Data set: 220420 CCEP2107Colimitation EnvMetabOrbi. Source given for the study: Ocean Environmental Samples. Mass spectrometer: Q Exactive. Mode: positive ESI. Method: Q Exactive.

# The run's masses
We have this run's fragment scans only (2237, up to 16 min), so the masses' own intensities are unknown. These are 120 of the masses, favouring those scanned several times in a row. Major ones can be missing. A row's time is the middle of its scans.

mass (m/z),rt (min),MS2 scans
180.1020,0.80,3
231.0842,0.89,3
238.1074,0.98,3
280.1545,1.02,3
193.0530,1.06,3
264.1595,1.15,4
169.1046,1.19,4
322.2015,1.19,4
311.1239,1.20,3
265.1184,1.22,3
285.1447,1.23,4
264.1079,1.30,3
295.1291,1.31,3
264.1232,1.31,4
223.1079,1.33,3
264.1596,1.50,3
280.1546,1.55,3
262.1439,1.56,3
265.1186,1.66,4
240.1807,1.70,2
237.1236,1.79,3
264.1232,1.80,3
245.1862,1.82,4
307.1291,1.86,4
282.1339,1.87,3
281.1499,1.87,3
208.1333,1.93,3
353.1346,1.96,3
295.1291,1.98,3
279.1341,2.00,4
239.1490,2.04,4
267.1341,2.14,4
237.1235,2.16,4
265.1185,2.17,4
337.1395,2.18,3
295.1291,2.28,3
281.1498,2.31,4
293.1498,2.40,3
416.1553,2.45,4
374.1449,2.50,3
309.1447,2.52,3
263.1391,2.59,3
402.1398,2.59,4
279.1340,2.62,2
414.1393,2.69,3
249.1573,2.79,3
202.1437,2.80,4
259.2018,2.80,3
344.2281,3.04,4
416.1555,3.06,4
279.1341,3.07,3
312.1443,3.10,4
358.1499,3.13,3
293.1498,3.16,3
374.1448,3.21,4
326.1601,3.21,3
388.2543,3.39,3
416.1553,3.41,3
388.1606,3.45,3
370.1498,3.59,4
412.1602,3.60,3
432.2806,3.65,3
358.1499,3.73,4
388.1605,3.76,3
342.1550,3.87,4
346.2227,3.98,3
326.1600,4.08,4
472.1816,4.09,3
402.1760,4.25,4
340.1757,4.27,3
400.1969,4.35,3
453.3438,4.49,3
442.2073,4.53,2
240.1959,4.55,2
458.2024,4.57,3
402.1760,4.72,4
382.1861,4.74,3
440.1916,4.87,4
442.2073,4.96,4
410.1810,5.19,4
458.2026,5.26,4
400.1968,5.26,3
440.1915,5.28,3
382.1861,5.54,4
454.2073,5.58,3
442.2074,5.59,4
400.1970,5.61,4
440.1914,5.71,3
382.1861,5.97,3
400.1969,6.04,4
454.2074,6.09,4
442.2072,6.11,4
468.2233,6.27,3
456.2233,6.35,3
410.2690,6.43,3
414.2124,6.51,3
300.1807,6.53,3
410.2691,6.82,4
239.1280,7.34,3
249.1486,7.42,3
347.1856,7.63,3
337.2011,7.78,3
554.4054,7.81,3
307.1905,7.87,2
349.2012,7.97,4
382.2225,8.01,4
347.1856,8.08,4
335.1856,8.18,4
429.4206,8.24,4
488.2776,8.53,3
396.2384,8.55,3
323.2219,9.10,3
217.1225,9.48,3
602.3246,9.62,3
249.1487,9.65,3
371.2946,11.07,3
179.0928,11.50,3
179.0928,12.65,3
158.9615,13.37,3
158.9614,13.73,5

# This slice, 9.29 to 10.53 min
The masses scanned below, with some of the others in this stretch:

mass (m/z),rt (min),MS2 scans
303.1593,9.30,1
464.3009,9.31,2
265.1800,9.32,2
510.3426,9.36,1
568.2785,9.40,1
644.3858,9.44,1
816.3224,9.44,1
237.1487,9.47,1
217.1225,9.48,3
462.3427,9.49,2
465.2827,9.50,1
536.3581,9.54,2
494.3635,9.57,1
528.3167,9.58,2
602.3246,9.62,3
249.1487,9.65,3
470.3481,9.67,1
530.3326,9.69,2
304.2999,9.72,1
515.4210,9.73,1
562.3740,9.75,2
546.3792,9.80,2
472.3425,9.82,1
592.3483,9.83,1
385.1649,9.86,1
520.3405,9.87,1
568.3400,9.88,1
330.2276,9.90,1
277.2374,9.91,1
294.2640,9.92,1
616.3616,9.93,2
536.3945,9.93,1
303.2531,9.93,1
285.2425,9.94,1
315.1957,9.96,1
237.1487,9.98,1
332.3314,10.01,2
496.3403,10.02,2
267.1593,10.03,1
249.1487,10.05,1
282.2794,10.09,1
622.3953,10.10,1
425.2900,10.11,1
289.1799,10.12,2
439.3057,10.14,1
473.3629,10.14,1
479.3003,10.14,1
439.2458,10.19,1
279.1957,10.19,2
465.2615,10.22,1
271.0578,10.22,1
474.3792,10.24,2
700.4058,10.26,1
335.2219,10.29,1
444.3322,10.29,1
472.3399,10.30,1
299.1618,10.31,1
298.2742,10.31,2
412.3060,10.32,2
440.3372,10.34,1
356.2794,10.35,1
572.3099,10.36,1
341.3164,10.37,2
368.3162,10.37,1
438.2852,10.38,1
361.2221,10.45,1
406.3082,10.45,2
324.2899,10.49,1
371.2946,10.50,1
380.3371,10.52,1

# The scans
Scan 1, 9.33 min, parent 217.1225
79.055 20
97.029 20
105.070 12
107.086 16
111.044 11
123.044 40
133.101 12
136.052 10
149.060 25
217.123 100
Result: The ion is C14H17O2+. Confidence 1.00.
Peaks: 79.055 = C6H7+; 97.029 = C5H5O2+; 105.070 = C8H9+; 107.086 = C8H11+; 111.044 = C6H7O2+; 123.044 = C7H7O2+; 136.052 = C8H8O2+•; 149.060 = C9H9O2+; 217.123 = precursor

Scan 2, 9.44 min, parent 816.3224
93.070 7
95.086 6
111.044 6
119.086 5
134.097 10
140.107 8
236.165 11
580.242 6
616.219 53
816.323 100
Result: Low-mass fragments fit 140.107 C8H14NO+, 134.097 C9H12N+, 119.086 C9H11+, 111.044 C6H7O2+, 95.086 C7H11+, 93.070 C7H9+.

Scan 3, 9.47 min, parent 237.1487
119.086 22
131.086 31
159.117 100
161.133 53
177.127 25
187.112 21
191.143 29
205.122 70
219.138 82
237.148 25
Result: C14H21O3+; most likely C14H20O3 as [M+H]+. No structure assigned. Confidence 0.89.
Peaks: 119.086 = C9H11+; 131.086 = C10H11+; 159.117 = C12H15+; 161.133 = C12H17+; 177.127 = C12H17O+; 187.112 = C13H15O+; 191.143 = C13H19O+; 205.122 = C13H17O2+; 219.138 = C14H19O2+; 237.148 = precursor

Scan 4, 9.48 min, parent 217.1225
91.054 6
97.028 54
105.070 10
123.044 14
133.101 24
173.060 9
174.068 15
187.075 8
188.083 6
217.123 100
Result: The ion is C14H17O2+. Confidence 1.00.
Peaks: 91.054 = C7H7+; 97.028 = C5H5O2+; 105.070 = C8H9+; 123.044 = C7H7O2+; 173.060 = C11H9O2+; 174.068 = C11H10O2+•; 187.075 = C12H11O2+; 188.083 = C12H12O2+•; 217.123 = precursor

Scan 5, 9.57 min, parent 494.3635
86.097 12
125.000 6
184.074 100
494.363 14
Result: Low-mass fragments fit 86.097 C5H12N+. Ranked ion formulas (unconfirmed): C27H53NNaO3S+ 0.14.

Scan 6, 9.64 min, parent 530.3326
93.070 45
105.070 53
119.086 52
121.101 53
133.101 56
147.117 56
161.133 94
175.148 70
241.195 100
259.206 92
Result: C27H48NO9+; most likely C27H44O9 as [M+NH4]+. No structure assigned. Confidence 0.97.
Peaks: 93.070 = C7H9+; 105.070 = C8H9+; 119.086 = C9H11+; 121.101 = C9H13+; 147.117 = C11H15+; 161.133 = C12H17+; 175.148 = C13H19+; 241.195 = C18H25+; 259.206 = C18H27O+

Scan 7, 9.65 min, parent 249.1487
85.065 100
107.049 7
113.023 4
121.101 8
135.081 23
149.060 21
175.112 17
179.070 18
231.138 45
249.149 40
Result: The ion is C15H21O3+. Confidence 1.00.
Peaks: 85.065 = C5H9O+; 107.049 = C7H7O+; 113.023 = C5H5O3+; 121.101 = C9H13+; 135.081 = C9H11O+; 149.060 = C9H9O2+; 175.112 = C12H15O+; 179.070 = C10H11O3+; 231.138 = C15H19O2+; 249.149 = precursor

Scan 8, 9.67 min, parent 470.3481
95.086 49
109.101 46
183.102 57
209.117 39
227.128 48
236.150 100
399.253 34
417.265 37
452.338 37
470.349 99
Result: lyso-DGTS or lyso-DGTA betaine lipid; LDGTS 16:2; C26H47NO6; [M+H]+. Double-bond position and branching are not determined.
Peaks: 95.086 = C7H11+; 109.101 = C8H13+; 183.102 = C10H15O3+; 209.117 = C12H17O3+; 227.128 = C12H19O4+; 236.150 = C10H22NO5+; 452.338 = C26H46NO5+; 470.349 = precursor

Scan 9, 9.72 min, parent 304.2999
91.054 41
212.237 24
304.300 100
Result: The ion is C21H38N+. Confidence 1.00. Likely class: Benzene and substituted derivatives.
Peaks: 91.054 = C7H7+; 212.237 = C14H30N+; 304.300 = precursor

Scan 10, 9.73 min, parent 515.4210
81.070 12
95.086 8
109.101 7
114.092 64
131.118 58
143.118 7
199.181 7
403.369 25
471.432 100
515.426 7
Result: C32H55N2O3+; most likely C32H54N2O3 as [M+H]+. No structure assigned. Confidence 0.94. Likely class: Prenol lipids.
Peaks: 81.070 = C6H9+; 95.086 = C7H11+; 109.101 = C8H13+; 114.092 = C6H12NO+; 131.118 = C6H15N2O+; 143.118 = C7H15N2O+; 199.181 = C11H23N2O+; 403.369 = C26H47N2O+; 471.432 = C31H55N2O+; 515.426 = precursor

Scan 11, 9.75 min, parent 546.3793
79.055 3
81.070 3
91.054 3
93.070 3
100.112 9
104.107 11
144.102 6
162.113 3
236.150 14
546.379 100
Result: Level 3: LDGTS 22:6 | C32H51NO6 | [M+H]+.
Peaks: 79.055 = C6H7+; 81.070 = C6H9+; 91.054 = C7H7+; 93.070 = C7H9+; 100.112 = C6H14N+; 144.102 = C7H14NO2+; 162.113 = C7H16NO3+; 236.150 = C10H22NO5+; 546.379 = precursor

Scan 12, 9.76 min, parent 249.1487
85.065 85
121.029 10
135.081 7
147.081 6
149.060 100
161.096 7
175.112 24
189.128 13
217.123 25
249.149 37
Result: The ion is C15H21O3+. Confidence 1.00.
Peaks: 85.065 = C5H9O+; 121.029 = C7H5O2+; 135.081 = C9H11O+; 147.081 = C10H11O+; 149.060 = C9H9O2+; 161.096 = C11H13O+; 175.112 = C12H15O+; 189.128 = C13H17O+; 217.123 = C14H17O2+; 249.149 = precursor

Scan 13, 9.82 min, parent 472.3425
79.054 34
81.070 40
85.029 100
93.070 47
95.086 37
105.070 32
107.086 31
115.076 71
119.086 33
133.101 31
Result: The ion is C29H46NO4+. Confidence 1.00.
Peaks: 79.054 = C6H7+; 81.070 = C6H9+; 85.029 = C4H5O2+; 93.070 = C7H9+; 95.086 = C7H11+; 105.070 = C8H9+; 107.086 = C8H11+; 115.076 = C6H11O2+; 119.086 = C9H11+

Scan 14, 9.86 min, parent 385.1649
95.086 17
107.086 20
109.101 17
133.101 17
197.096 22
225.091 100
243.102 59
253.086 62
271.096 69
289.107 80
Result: The ion is C22H25O6+. Confidence 0.99.
Peaks: 95.086 = C7H11+; 107.086 = C8H11+; 109.101 = C8H13+; 197.096 = C14H13O+; 225.091 = C15H13O2+; 243.102 = C15H15O3+; 253.086 = C16H13O3+; 271.096 = C16H15O4+; 289.107 = C16H17O5+

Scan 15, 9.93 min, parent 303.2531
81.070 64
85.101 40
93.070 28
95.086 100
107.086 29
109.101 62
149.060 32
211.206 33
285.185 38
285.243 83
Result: A weak lead: MG 14:0, C17H34O4, [M+H]+. Confidence 0.61.
Peaks: 81.070 = C6H9+; 85.101 = C6H13+; 93.070 = C7H9+; 95.086 = C7H11+; 107.086 = C8H11+; 109.101 = C8H13+; 211.206 = C14H27O+; 285.243 = C17H33O3+

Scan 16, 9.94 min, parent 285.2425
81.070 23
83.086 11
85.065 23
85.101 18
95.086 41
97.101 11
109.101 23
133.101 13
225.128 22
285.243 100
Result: Appears at about the same time as scan 15, and the two masses fit one molecule, C17H34O4, as [M+H]+ there and [M+H-H2O]+ here. The ion is then C17H33O3+.
Peaks: 81.070 = C6H9+; 83.086 = C6H11+; 85.065 = C5H9O+; 85.101 = C6H13+; 95.086 = C7H11+; 97.101 = C7H13+; 109.101 = C8H13+; 285.243 = precursor

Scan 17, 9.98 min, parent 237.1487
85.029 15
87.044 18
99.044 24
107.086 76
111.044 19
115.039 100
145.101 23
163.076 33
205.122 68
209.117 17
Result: The ion is C14H21O3+. Confidence 0.99.
Peaks: 85.029 = C4H5O2+; 87.044 = C4H7O2+; 99.044 = C5H7O2+; 107.086 = C8H11+; 111.044 = C6H7O2+; 115.039 = C5H7O3+; 163.076 = C10H11O2+; 205.122 = C13H17O2+; 209.117 = C12H17O3+

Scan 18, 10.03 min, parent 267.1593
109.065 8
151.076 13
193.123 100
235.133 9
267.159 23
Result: The ion is C15H23O4+. Confidence 1.00.
Peaks: 109.065 = C7H9O+; 151.076 = C9H11O2+; 193.123 = C12H17O2+; 235.133 = C14H19O3+; 267.159 = precursor

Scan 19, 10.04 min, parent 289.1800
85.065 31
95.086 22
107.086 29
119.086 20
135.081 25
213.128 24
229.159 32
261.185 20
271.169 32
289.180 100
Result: The ion is C18H25O3+. Confidence 0.99.
Peaks: 85.065 = C5H9O+; 95.086 = C7H11+; 107.086 = C8H11+; 119.086 = C9H11+; 135.081 = C9H11O+; 213.128 = C15H17O+; 229.159 = C16H21O+; 261.185 = C17H25O2+; 271.169 = C18H23O2+; 289.180 = precursor

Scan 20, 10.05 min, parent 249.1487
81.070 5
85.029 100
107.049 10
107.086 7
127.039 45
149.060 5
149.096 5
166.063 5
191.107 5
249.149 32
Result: The ion is C15H21O3+. Confidence 1.00.
Peaks: 81.070 = C6H9+; 85.029 = C4H5O2+; 107.049 = C7H7O+; 107.086 = C8H11+; 127.039 = C6H7O3+; 149.060 = C9H9O2+; 149.096 = C10H13O+; 191.107 = C12H15O2+; 249.149 = precursor

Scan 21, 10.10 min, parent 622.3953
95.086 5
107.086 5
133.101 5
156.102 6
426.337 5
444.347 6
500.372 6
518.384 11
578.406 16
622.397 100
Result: The ion is C34H56NO9+. Confidence 0.98.
Peaks: 95.086 = C7H11+; 107.086 = C8H11+; 156.102 = C8H14NO2+; 426.337 = C28H44NO2+; 444.347 = C28H46NO3+; 518.384 = C31H52NO5+; 578.406 = C33H56NO7+; 622.397 = precursor

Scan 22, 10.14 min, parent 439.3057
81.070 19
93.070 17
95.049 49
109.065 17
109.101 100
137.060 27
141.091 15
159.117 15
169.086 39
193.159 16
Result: The ion is C25H43O6+. Confidence 0.99.
Peaks: 81.070 = C6H9+; 93.070 = C7H9+; 95.049 = C6H7O+; 109.065 = C7H9O+; 109.101 = C8H13+; 137.060 = C8H9O2+; 141.091 = C8H13O2+; 159.117 = C12H15+; 169.086 = C9H13O3+; 193.159 = C13H21O+

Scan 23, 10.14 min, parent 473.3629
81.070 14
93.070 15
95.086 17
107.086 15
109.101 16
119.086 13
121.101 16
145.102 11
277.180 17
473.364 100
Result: The ion is C30H49O4+. Confidence 1.00.
Peaks: 81.070 = C6H9+; 93.070 = C7H9+; 95.086 = C7H11+; 107.086 = C8H11+; 109.101 = C8H13+; 119.086 = C9H11+; 121.101 = C9H13+; 277.180 = C17H25O3+; 473.364 = precursor

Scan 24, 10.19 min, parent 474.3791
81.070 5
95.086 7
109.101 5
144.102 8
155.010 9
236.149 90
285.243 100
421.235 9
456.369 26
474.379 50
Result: Lipid: LDGTS 16:0 (C26H51NO6, [M+H]+). The spectrum gives chain length, not branching or attachment site.
Peaks: 81.070 = C6H9+; 95.086 = C7H11+; 109.101 = C8H13+; 144.102 = C7H14NO2+; 236.149 = C10H22NO5+; 285.243 = C17H33O3+; 456.369 = C26H50NO5+; 474.379 = precursor

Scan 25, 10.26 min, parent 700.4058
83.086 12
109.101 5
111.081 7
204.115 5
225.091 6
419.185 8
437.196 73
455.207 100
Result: C39H58NO10+; most likely C39H54O10 as [M+NH4]+. No structure assigned. Confidence 0.91.
Peaks: 83.086 = C6H11+; 109.101 = C8H13+; 111.081 = C7H11O+; 225.091 = C15H13O2+; 437.196 = C26H29O6+; 455.207 = C26H31O7+

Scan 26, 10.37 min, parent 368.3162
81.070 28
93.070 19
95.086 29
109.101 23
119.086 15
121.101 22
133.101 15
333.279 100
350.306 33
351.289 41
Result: The ion is C22H42NO3+. Confidence 1.00.
Peaks: 81.070 = C6H9+; 93.070 = C7H9+; 95.086 = C7H11+; 109.101 = C8H13+; 119.086 = C9H11+; 121.101 = C9H13+; 333.279 = C22H37O2+; 350.306 = C22H40NO2+; 351.289 = C22H39O3+

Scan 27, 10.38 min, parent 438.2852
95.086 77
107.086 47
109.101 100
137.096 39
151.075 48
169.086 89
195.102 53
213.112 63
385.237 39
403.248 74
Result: The ion is C24H40NO6+. Confidence 1.00.
Peaks: 95.086 = C7H11+; 107.086 = C8H11+; 109.101 = C8H13+; 137.096 = C9H13O+; 151.075 = C9H11O2+; 169.086 = C9H13O3+; 195.102 = C11H15O3+; 213.112 = C11H17O4+; 385.237 = C24H33O4+; 403.248 = C24H35O5+

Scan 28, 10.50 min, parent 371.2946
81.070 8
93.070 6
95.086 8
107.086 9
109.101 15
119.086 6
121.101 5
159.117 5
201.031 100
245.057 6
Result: C25H39O2+; most likely C25H38O2 as [M+H]+. No structure assigned. Some main peaks are unassigned, so the spectrum may be mixed.

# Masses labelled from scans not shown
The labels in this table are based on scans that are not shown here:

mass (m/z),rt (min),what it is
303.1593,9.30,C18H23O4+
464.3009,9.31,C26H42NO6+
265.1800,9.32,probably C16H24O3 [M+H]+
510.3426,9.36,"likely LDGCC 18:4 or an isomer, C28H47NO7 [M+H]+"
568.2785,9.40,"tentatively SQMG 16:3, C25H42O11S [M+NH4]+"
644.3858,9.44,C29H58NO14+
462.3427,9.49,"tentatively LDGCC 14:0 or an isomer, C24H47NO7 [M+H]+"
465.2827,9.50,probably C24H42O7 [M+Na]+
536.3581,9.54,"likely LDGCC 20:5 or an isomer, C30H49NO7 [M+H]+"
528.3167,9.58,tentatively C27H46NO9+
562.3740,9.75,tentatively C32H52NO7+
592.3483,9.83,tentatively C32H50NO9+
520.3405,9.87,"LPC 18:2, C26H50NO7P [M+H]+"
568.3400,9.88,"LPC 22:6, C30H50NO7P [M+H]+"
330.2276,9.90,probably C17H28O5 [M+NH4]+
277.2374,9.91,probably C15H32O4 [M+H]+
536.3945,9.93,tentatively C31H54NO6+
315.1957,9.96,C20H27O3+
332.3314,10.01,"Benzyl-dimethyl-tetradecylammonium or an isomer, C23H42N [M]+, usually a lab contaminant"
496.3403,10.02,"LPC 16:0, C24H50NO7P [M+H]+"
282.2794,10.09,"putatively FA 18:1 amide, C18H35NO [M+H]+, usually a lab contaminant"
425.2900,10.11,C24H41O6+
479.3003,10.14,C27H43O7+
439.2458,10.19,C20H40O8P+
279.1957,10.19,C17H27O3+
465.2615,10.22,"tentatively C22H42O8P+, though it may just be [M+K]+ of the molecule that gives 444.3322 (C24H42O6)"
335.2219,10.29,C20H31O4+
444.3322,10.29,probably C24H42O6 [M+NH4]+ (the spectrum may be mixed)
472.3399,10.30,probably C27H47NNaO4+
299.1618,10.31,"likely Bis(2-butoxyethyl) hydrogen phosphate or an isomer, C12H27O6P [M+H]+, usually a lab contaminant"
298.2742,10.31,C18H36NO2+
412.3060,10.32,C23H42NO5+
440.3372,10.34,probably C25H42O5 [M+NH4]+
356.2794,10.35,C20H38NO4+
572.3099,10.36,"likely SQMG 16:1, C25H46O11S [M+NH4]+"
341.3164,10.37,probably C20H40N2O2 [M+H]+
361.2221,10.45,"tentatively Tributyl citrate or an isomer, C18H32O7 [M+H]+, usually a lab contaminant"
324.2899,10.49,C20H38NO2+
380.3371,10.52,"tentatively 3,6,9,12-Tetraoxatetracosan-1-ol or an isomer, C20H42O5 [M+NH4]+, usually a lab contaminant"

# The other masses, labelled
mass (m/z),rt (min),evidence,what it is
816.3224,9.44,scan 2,unlabelled
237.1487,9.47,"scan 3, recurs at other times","probably C14H20O3 [M+H]+ (perhaps background, or a peak's tail)"
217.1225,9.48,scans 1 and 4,C14H17O2+
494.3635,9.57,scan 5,unlabelled
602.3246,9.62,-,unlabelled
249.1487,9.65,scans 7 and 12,C15H21O3+
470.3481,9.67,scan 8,"LDGTS 16:2, C26H47NO6 [M+H]+"
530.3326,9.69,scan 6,probably C27H44O9 [M+NH4]+
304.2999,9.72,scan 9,C21H38N+
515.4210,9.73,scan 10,probably C32H54N2O3 [M+H]+
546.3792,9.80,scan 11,"LDGTS 22:6, C32H51NO6 [M+H]+"
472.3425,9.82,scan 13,C29H46NO4+
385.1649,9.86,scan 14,C22H25O6+
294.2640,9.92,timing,probably [M+NH4]+ of the molecule that gives 277.2374 (C15H32O4)
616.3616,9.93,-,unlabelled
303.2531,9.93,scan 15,"tentatively MG 14:0, C17H34O4 [M+H]+"
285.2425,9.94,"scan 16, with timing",probably [M+H-H2O]+ of the molecule that gives 303.2531 (tentatively MG 14:0)
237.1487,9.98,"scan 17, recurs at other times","C14H21O3+ (perhaps background, or a peak's tail)"
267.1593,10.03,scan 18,C15H23O4+
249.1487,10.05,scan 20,C15H21O3+
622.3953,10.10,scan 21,C34H56NO9+
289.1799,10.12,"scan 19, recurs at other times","C18H25O3+ (perhaps background, or a peak's tail)"
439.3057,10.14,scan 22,C25H43O6+
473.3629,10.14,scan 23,C30H49O4+
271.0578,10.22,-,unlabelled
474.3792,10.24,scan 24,"LDGTS 16:0, C26H51NO6 [M+H]+"
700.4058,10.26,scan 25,probably C39H54O10 [M+NH4]+
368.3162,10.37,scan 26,C22H42NO3+
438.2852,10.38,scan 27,C24H40NO6+
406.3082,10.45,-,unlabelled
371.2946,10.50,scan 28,probably C25H38O2 [M+H]+ (the spectrum may be mixed)

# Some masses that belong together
- At 9.91 min, 2 masses probably come from one molecule, C15H32O4: 277.2374 [M+H]+ and 294.2640 [M+NH4]+.
- At 9.93 min, 2 masses probably come from one molecule, tentatively MG 14:0 (C17H34O4): 303.2531 [M+H]+ and 285.2425 [M+H-H2O]+.